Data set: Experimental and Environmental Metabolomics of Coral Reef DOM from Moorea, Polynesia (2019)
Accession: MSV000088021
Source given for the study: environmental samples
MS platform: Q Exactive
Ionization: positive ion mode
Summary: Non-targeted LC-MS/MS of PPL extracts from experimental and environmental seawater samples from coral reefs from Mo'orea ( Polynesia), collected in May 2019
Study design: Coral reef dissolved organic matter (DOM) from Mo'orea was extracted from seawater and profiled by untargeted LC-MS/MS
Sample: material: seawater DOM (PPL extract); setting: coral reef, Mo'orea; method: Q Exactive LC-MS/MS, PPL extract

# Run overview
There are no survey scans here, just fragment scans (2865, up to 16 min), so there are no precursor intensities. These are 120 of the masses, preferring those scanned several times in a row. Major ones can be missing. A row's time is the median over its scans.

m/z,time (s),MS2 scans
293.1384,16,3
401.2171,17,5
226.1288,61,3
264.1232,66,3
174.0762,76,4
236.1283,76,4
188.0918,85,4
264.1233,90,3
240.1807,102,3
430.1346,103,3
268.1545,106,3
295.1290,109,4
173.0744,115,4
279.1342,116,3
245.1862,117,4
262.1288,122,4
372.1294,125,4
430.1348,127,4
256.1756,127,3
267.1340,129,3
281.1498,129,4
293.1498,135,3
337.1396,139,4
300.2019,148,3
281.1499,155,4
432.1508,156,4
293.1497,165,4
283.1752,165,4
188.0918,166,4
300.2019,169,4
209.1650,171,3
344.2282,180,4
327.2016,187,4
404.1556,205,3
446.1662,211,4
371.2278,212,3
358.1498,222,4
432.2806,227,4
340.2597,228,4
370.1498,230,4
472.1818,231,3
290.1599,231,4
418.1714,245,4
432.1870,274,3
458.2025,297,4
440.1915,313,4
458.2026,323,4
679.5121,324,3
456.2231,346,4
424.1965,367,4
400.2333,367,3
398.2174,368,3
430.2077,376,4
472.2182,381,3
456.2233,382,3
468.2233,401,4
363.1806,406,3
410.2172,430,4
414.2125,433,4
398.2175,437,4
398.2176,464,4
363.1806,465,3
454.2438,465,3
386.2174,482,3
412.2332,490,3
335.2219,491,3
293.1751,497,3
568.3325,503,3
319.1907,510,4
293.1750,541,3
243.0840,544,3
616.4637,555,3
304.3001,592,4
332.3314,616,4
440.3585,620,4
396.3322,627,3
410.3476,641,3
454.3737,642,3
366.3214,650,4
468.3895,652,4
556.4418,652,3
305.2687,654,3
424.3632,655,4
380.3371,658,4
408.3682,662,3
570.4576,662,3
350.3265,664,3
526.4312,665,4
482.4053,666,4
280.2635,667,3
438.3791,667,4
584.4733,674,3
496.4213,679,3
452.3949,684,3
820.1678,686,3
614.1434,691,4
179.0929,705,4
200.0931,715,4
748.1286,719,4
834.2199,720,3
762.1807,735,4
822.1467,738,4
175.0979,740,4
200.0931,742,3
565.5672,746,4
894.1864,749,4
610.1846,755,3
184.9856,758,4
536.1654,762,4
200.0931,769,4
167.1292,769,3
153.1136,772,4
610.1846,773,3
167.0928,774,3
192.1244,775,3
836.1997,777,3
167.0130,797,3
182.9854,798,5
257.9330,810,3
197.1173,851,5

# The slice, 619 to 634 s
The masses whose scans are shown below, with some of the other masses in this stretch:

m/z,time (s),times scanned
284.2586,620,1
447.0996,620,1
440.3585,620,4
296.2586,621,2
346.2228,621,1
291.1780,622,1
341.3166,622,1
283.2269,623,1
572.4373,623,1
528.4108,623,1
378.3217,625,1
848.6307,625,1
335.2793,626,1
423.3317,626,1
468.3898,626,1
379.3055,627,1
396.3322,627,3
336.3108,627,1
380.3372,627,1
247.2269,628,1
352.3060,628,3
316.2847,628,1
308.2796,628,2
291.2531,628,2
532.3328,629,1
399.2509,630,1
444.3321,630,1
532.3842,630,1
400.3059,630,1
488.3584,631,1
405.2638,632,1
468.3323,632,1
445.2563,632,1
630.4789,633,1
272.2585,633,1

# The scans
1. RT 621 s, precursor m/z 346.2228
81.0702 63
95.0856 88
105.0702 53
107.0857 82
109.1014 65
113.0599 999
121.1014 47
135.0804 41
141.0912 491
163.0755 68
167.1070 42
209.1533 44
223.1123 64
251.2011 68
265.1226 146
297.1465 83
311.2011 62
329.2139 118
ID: Ion C17H32NO6+, likely [M+NH4]+ of C17H28O6; structure open. Estimated probability 0.87.
Annotated peaks:
- 251.2011 C16H27O2+ loss of CH5NO4
- 209.1533 C13H21O2+ loss of C4H11NO4
- 167.1070 C10H15O2+ loss of C7H17NO4
- 163.0755 C10H11O2+
- 141.0912 C8H13O2+
- 135.0804 C9H11O+
- 121.1014 C9H13+
- 113.0599 C6H9O2+
- 109.1014 C8H13+
- 107.0857 C8H11+
- 105.0702 C8H9+
- 95.0856 C7H11+
- 81.0702 C6H9+

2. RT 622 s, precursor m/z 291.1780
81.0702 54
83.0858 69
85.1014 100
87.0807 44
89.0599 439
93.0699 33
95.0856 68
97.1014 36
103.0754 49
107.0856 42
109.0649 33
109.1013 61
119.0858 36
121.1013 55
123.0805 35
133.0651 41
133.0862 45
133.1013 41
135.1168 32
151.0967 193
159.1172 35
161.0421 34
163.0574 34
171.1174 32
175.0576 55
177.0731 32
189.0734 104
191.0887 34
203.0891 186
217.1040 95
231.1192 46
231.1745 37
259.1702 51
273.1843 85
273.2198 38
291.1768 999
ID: Tentative composition C18H27OS+. A better scan would help confirm this.

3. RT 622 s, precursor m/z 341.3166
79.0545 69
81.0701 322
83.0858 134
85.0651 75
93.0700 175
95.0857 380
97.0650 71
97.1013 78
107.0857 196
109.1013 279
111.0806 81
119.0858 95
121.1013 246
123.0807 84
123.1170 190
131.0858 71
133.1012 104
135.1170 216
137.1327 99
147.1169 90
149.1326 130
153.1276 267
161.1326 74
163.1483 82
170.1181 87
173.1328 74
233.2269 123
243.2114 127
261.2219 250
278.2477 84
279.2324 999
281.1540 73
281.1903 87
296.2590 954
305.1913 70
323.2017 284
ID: Tentative composition C20H41N2O2+. Another ion of the same compound would help confirm this. Estimated probability 0.64.
Annotated peaks:
- 296.2590 C18H34NO2+ loss of C2H7N
- 278.2477 C18H32NO+
- 233.2269 C17H29+
- 173.1328 C13H17+
- 170.1181 C9H16NO2+ loss of C11H25N
- 163.1483 C12H19+
- 161.1326 C12H17+
- 153.1276 C10H17O+ loss of C10H24N2O
- 149.1326 C11H17+
- 147.1169 C11H15+
- 137.1327 C10H17+
- 135.1170 C10H15+
- 133.1012 C10H13+
- 131.0858 C10H11+
- 123.1170 C9H15+
- 123.0807 C8H11O+
- 121.1013 C9H13+
- 119.0858 C9H11+
- 111.0806 C7H11O+
- 109.1013 C8H13+
- 107.0857 C8H11+
- 97.1013 C7H13+
- 97.0650 C6H9O+
- 95.0857 C7H11+
- 93.0700 C7H9+
- 85.0651 C5H9O+
- 83.0858 C6H11+
- 81.0701 C6H9+
- 79.0545 C6H7+

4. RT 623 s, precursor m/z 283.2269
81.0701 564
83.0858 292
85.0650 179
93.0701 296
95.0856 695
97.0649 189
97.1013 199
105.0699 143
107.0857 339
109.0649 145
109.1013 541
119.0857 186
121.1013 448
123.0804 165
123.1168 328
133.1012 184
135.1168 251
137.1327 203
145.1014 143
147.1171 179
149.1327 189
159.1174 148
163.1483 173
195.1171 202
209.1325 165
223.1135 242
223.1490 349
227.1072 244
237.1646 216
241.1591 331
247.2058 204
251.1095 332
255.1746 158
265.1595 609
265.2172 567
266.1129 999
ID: Composition C17H31O3+; not identified further. Estimated probability 0.99.
Annotated peaks:
- 265.2172 C17H29O2+ loss of H2O
- 247.2058 C17H27O+ loss of 2 H2O
- 163.1483 C12H19+ loss of C5H12O3
- 149.1327 C11H17+ loss of C6H14O3
- 147.1171 C11H15+
- 145.1014 C11H13+
- 137.1327 C10H17+ loss of C7H14O3
- 135.1168 C10H15+ loss of C7H16O3
- 133.1012 C10H13+
- 123.1168 C9H15+ loss of C8H16O3
- 123.0804 C8H11O+ loss of C9H20O2
- 121.1013 C9H13+ loss of C8H18O3
- 119.0857 C9H11+
- 109.1013 C8H13+ loss of C9H18O3
- 109.0649 C7H9O+ loss of C10H22O2
- 107.0857 C8H11+ loss of C9H20O3
- 105.0699 C8H9+
- 97.1013 C7H13+ loss of C10H18O3
- 97.0649 C6H9O+ loss of C11H22O2
- 95.0856 C7H11+ loss of C10H20O3
- 93.0701 C7H9+ loss of C10H22O3
- 85.0650 C5H9O+ loss of C12H22O2
- 83.0858 C6H11+
- 81.0701 C6H9+

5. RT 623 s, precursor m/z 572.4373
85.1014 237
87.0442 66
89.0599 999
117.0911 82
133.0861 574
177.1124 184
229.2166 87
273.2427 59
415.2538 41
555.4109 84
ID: [M+NH4]+ of C28H58O10; a weak lead is CCCCCCCCCCOCCOCCOCCOCCOCCOCCOCCOCCOCCO or something close to it. Estimated probability 0.56.
Annotated peaks:
- 555.4109 C28H59O10+ loss of NH3
- 415.2538 C18H39O10+ loss of C10H23N
- 273.2427 C16H33O3+
- 229.2166 C14H29O2+
- 177.1124 C8H17O4+
- 133.0861 C6H13O3+
- 117.0911 C6H13O2+
- 89.0599 C4H9O2+
- 87.0442 C4H7O2+
- 85.1014 C6H13+

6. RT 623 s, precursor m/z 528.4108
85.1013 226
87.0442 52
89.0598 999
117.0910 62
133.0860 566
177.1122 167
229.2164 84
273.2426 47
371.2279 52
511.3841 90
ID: [M+NH4]+ of C26H54O9; a weak lead is CCCCCCCCCCOCCOCCOCCOCCOCCOCCOCCOCCO or something close to it. Estimated probability 0.70.
Annotated peaks:
- 511.3841 C26H55O9+ loss of NH3
- 371.2279 C16H35O9+ loss of C10H23N
- 273.2426 C16H33O3+
- 229.2164 C14H29O2+
- 177.1122 C8H17O4+
- 133.0860 C6H13O3+
- 117.0910 C6H13O2+
- 89.0598 C4H9O2+
- 87.0442 C4H7O2+
- 85.1013 C6H13+

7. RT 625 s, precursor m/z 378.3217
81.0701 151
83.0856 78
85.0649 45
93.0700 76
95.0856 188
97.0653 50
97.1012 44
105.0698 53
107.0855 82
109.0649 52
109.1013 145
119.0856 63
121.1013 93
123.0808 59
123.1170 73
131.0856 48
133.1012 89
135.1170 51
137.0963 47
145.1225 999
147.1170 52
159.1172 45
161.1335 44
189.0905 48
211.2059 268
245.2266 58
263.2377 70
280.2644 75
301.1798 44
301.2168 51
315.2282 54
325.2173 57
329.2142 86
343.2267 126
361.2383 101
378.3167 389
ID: Ion C20H44NO5+, likely [M+NH4]+ of C20H40O5; structure open. A better scan would help confirm this. Estimated probability 0.83.
Chance of each structure:
- 1,6,11,16,21-pentaoxacyclopentacosane, C1CCOCCCCOCCCCOCCCCOCCCCOC1 as [M+NH4]+, p=0.48
- 4-[4-[4-[4-(4-aminobutoxy)butoxy]butoxy]butoxy]butan-1-ol, NCCCCOCCCCOCCCCOCCCCOCCCCO as [M+H]+, p=0.04
- something else, p=0.48
Annotated peaks:
- 280.2644 C18H34NO+
- 263.2377 C18H31O+
- 245.2266 C18H29+
- 161.1335 C12H17+
- 159.1172 C12H15+
- 147.1170 C11H15+
- 145.1225 C8H17O2+
- 137.0963 C9H13O+
- 135.1170 C10H15+
- 133.1012 C10H13+
- 131.0856 C10H11+
- 123.1170 C9H15+
- 123.0808 C8H11O+
- 121.1013 C9H13+
- 119.0856 C9H11+
- 109.1013 C8H13+
- 109.0649 C7H9O+
- 107.0855 C8H11+
- 105.0698 C8H9+
- 97.1012 C7H13+
- 97.0653 C6H9O+
- 95.0856 C7H11+
- 93.0700 C7H9+
- 85.0649 C5H9O+
- 83.0856 C6H11+
- 81.0701 C6H9+

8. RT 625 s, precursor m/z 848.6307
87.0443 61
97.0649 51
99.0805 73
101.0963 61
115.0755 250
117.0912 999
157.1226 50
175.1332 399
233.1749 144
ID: [M+NH4]+ of C42H86O15, probably CC(O)COC(C)COC(C)COC(C)COC(C)COC(C)COC(C)COC(C)COC(C)COC(C)COC(C)COC(C)COC(C)COC(C)CO. Estimated probability 0.78.
Chance of each structure for C42H86O15 [M+NH4]+:
- CC(O)COC(C)COC(C)COC(C)COC(C)COC(C)COC(C)COC(C)COC(C)COC(C)COC(C)COC(C)COC(C)COC(C)CO, p=0.78
- something else, p=0.22
Annotated peaks:
- 233.1749 C12H25O4+
- 175.1332 C9H19O3+
- 157.1226 C9H17O2+
- 117.0912 C6H13O2+
- 115.0755 C6H11O2+
- 101.0963 C6H13O+
- 99.0805 C6H11O+
- 97.0649 C6H9O+
- 87.0443 C4H7O2+

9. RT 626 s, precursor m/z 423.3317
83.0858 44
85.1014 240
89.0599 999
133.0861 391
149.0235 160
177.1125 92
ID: [M+H]+ of C22H46O7; a weak lead is CCCCCCCCCCOCCOCCOCCOCCOCCOCCO or something close to it. Estimated probability 0.61. Likely class: Organooxygen compounds.
Annotated peaks:
- 177.1125 C8H17O4+
- 133.0861 C6H13O3+
- 89.0599 C4H9O2+
- 85.1014 C6H13+
- 83.0858 C6H11+

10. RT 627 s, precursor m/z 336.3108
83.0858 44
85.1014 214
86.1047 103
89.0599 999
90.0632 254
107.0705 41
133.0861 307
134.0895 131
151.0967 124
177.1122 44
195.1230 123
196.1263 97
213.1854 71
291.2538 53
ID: Likely Triethylene Glycol Monododecyl Ether, CCCCCCCCCCCCOCCOCCOCCO or a close isomer (C18H38O4, [M+NH4]+). Estimated probability 0.78.
Chance of each structure for C18H38O4 [M+NH4]+:
- Triethylene Glycol Monododecyl Ether, CCCCCCCCCCCCOCCOCCOCCO, p=0.31
- something else, p=0.69
Annotated peaks:
- 291.2538 C16H35O4+ loss of C2H7N
- 151.0967 C6H15O4+ loss of C12H27N
- 107.0705 C4H11O3+
- 85.1014 C6H13+
- 83.0858 C6H11+

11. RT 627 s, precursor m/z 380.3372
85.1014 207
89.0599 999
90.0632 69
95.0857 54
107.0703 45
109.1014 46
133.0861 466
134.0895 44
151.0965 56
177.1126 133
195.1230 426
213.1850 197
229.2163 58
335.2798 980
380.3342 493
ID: Likely 3,6,9,12-Tetraoxatetracosan-1-ol, CCCCCCCCCCCCOCCOCCOCCOCCO or a close isomer (C20H42O5, [M+NH4]+). Estimated probability 0.90.
Chance of each structure for C20H42O5 [M+NH4]+:
- 3,6,9,12-Tetraoxatetracosan-1-ol, CCCCCCCCCCCCOCCOCCOCCOCCO, p=0.28
- something else, p=0.72
Annotated peaks:
- 380.3342 C20H46NO5+ (precursor)
- 335.2798 C18H39O5+ loss of C2H7N
- 195.1230 C8H19O5+ loss of C12H27N
- 151.0965 C6H15O4+
- 109.1014 C8H13+
- 107.0703 C4H11O3+
- 95.0857 C7H11+
- 85.1014 C6H13+

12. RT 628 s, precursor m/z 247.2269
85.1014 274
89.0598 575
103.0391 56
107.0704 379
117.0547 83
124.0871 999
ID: Composition C14H31O3+; not identified further. Estimated probability 1.00.
Annotated peaks:
- 107.0704 C4H11O3+ loss of C10H20
- 85.1014 C6H13+ loss of C8H18O3

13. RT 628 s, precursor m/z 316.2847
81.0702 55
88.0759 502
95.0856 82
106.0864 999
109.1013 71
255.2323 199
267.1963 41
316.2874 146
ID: Ion C18H38NO3+, likely [M+H]+ of C18H37NO3; structure open. Estimated probability 0.96.
Annotated peaks:
- 316.2874 C18H38NO3+ (precursor)
- 255.2323 C16H31O2+ loss of C2H7NO
- 109.1013 C8H13+
- 106.0864 C4H12NO2+
- 95.0856 C7H11+
- 88.0759 C4H10NO+
- 81.0702 C6H9+

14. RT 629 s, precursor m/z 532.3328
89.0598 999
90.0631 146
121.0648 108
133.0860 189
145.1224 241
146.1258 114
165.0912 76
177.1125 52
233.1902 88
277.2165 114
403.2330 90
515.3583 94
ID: Tentative composition C23H50NO12+. Estimated probability 0.56.
Annotated peaks:
- 403.2330 C20H35O8+
- 277.2165 C18H29O2+
- 233.1902 C16H25O+
- 177.1125 C8H17O4+
- 165.0912 C10H13O2+
- 145.1224 C8H17O2+
- 133.0860 C6H13O3+
- 121.0648 C8H9O+
- 89.0598 C4H9O2+

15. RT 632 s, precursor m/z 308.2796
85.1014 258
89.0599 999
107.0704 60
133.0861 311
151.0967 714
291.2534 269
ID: [M+NH4]+ of C16H34O4; a weak lead is 2-[2-(2-decoxyethoxy)ethoxy]ethanol, CCCCCCCCCCOCCOCCOCCO or something close to it. Estimated probability 0.56.
Annotated peaks:
- 291.2534 C16H35O4+ loss of NH3
- 151.0967 C6H15O4+ loss of C10H23N
- 107.0704 C4H11O3+
- 85.1014 C6H13+

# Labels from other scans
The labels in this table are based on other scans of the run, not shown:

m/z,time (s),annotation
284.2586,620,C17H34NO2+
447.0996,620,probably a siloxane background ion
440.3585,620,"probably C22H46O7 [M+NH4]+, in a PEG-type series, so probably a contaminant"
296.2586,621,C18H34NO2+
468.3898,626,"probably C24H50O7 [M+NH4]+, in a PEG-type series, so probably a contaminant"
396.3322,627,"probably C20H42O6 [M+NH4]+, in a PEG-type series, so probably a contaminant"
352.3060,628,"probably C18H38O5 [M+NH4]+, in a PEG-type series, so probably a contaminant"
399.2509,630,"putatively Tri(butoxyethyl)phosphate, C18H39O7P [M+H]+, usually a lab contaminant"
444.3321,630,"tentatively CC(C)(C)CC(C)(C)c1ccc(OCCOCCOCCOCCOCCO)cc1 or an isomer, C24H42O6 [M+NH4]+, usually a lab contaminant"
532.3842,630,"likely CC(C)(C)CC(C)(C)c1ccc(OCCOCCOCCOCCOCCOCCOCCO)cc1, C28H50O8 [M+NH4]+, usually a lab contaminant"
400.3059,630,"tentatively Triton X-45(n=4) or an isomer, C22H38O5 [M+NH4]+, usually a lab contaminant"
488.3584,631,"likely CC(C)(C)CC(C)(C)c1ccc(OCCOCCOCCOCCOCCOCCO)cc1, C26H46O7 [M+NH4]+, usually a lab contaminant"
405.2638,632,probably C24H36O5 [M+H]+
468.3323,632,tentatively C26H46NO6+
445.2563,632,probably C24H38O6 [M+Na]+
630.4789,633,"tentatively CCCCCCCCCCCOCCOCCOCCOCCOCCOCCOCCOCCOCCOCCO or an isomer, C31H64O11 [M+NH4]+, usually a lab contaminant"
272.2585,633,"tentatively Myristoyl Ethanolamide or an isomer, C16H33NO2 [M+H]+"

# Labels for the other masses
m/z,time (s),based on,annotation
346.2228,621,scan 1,probably C17H28O6 [M+NH4]+
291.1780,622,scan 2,tentatively C18H27OS+
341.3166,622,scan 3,tentatively C20H41N2O2+
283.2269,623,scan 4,C17H31O3+
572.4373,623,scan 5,"tentatively CCCCCCCCCCOCCOCCOCCOCCOCCOCCOCCOCCOCCO or an isomer, C28H58O10 [M+NH4]+, usually a lab contaminant"
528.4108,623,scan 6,"tentatively CCCCCCCCCCOCCOCCOCCOCCOCCOCCOCCOCCO or an isomer, C26H54O9 [M+NH4]+, usually a lab contaminant"
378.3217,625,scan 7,probably C20H40O5 [M+NH4]+
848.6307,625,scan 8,"likely CC(O)COC(C)COC(C)COC(C)COC(C)COC(C)COC(C)COC(C)COC(C)COC(C)COC(C)COC(C)COC(C)COC(C)CO, C42H86O15 [M+NH4]+, usually a lab contaminant"
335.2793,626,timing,"probably [M+H]+ of the molecule that gives 352.3060 (C18H38O5), in a PEG-type series, so probably a contaminant"
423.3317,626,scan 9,"tentatively CCCCCCCCCCOCCOCCOCCOCCOCCOCCO or an isomer, C22H46O7 [M+H]+, usually a lab contaminant"
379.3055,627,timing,"probably [M+H]+ of the molecule that gives 396.3322 (C20H42O6), in a PEG-type series, so probably a contaminant"
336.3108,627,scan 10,"likely Triethylene Glycol Monododecyl Ether or an isomer, C18H38O4 [M+NH4]+, usually a lab contaminant"
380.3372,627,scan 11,"likely 3,6,9,12-Tetraoxatetracosan-1-ol or an isomer, C20H42O5 [M+NH4]+, usually a lab contaminant"
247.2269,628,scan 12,"C14H31O3+, in a PEG-type series, so probably a contaminant"
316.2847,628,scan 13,probably C18H37NO3 [M+H]+
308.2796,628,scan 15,"tentatively 2-[2-(2-decoxyethoxy)ethoxy]ethanol or an isomer, C16H34O4 [M+NH4]+, usually a lab contaminant"
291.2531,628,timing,"probably [M+H]+ of the molecule that gives 308.2796 (tentatively 2-[2-(2-decoxyethoxy)ethoxy]ethanol or an isomer), usually a lab contaminant"
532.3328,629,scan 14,tentatively C23H50NO12+

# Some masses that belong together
- At 627 s, 2 masses probably come from one molecule, C20H42O6, in a PEG-type series, so probably a contaminant: 396.3322 [M+NH4]+ and 379.3055 [M+H]+.
- At 628 s, 2 masses probably come from one molecule, C18H38O5, in a PEG-type series, so probably a contaminant: 352.3060 [M+NH4]+ and 335.2793 [M+H]+.
- At 628 s, 2 masses probably come from one molecule, tentatively 2-[2-(2-decoxyethoxy)ethoxy]ethanol or an isomer (C16H34O4), usually a lab contaminant: 308.2796 [M+NH4]+ and 291.2531 [M+H]+.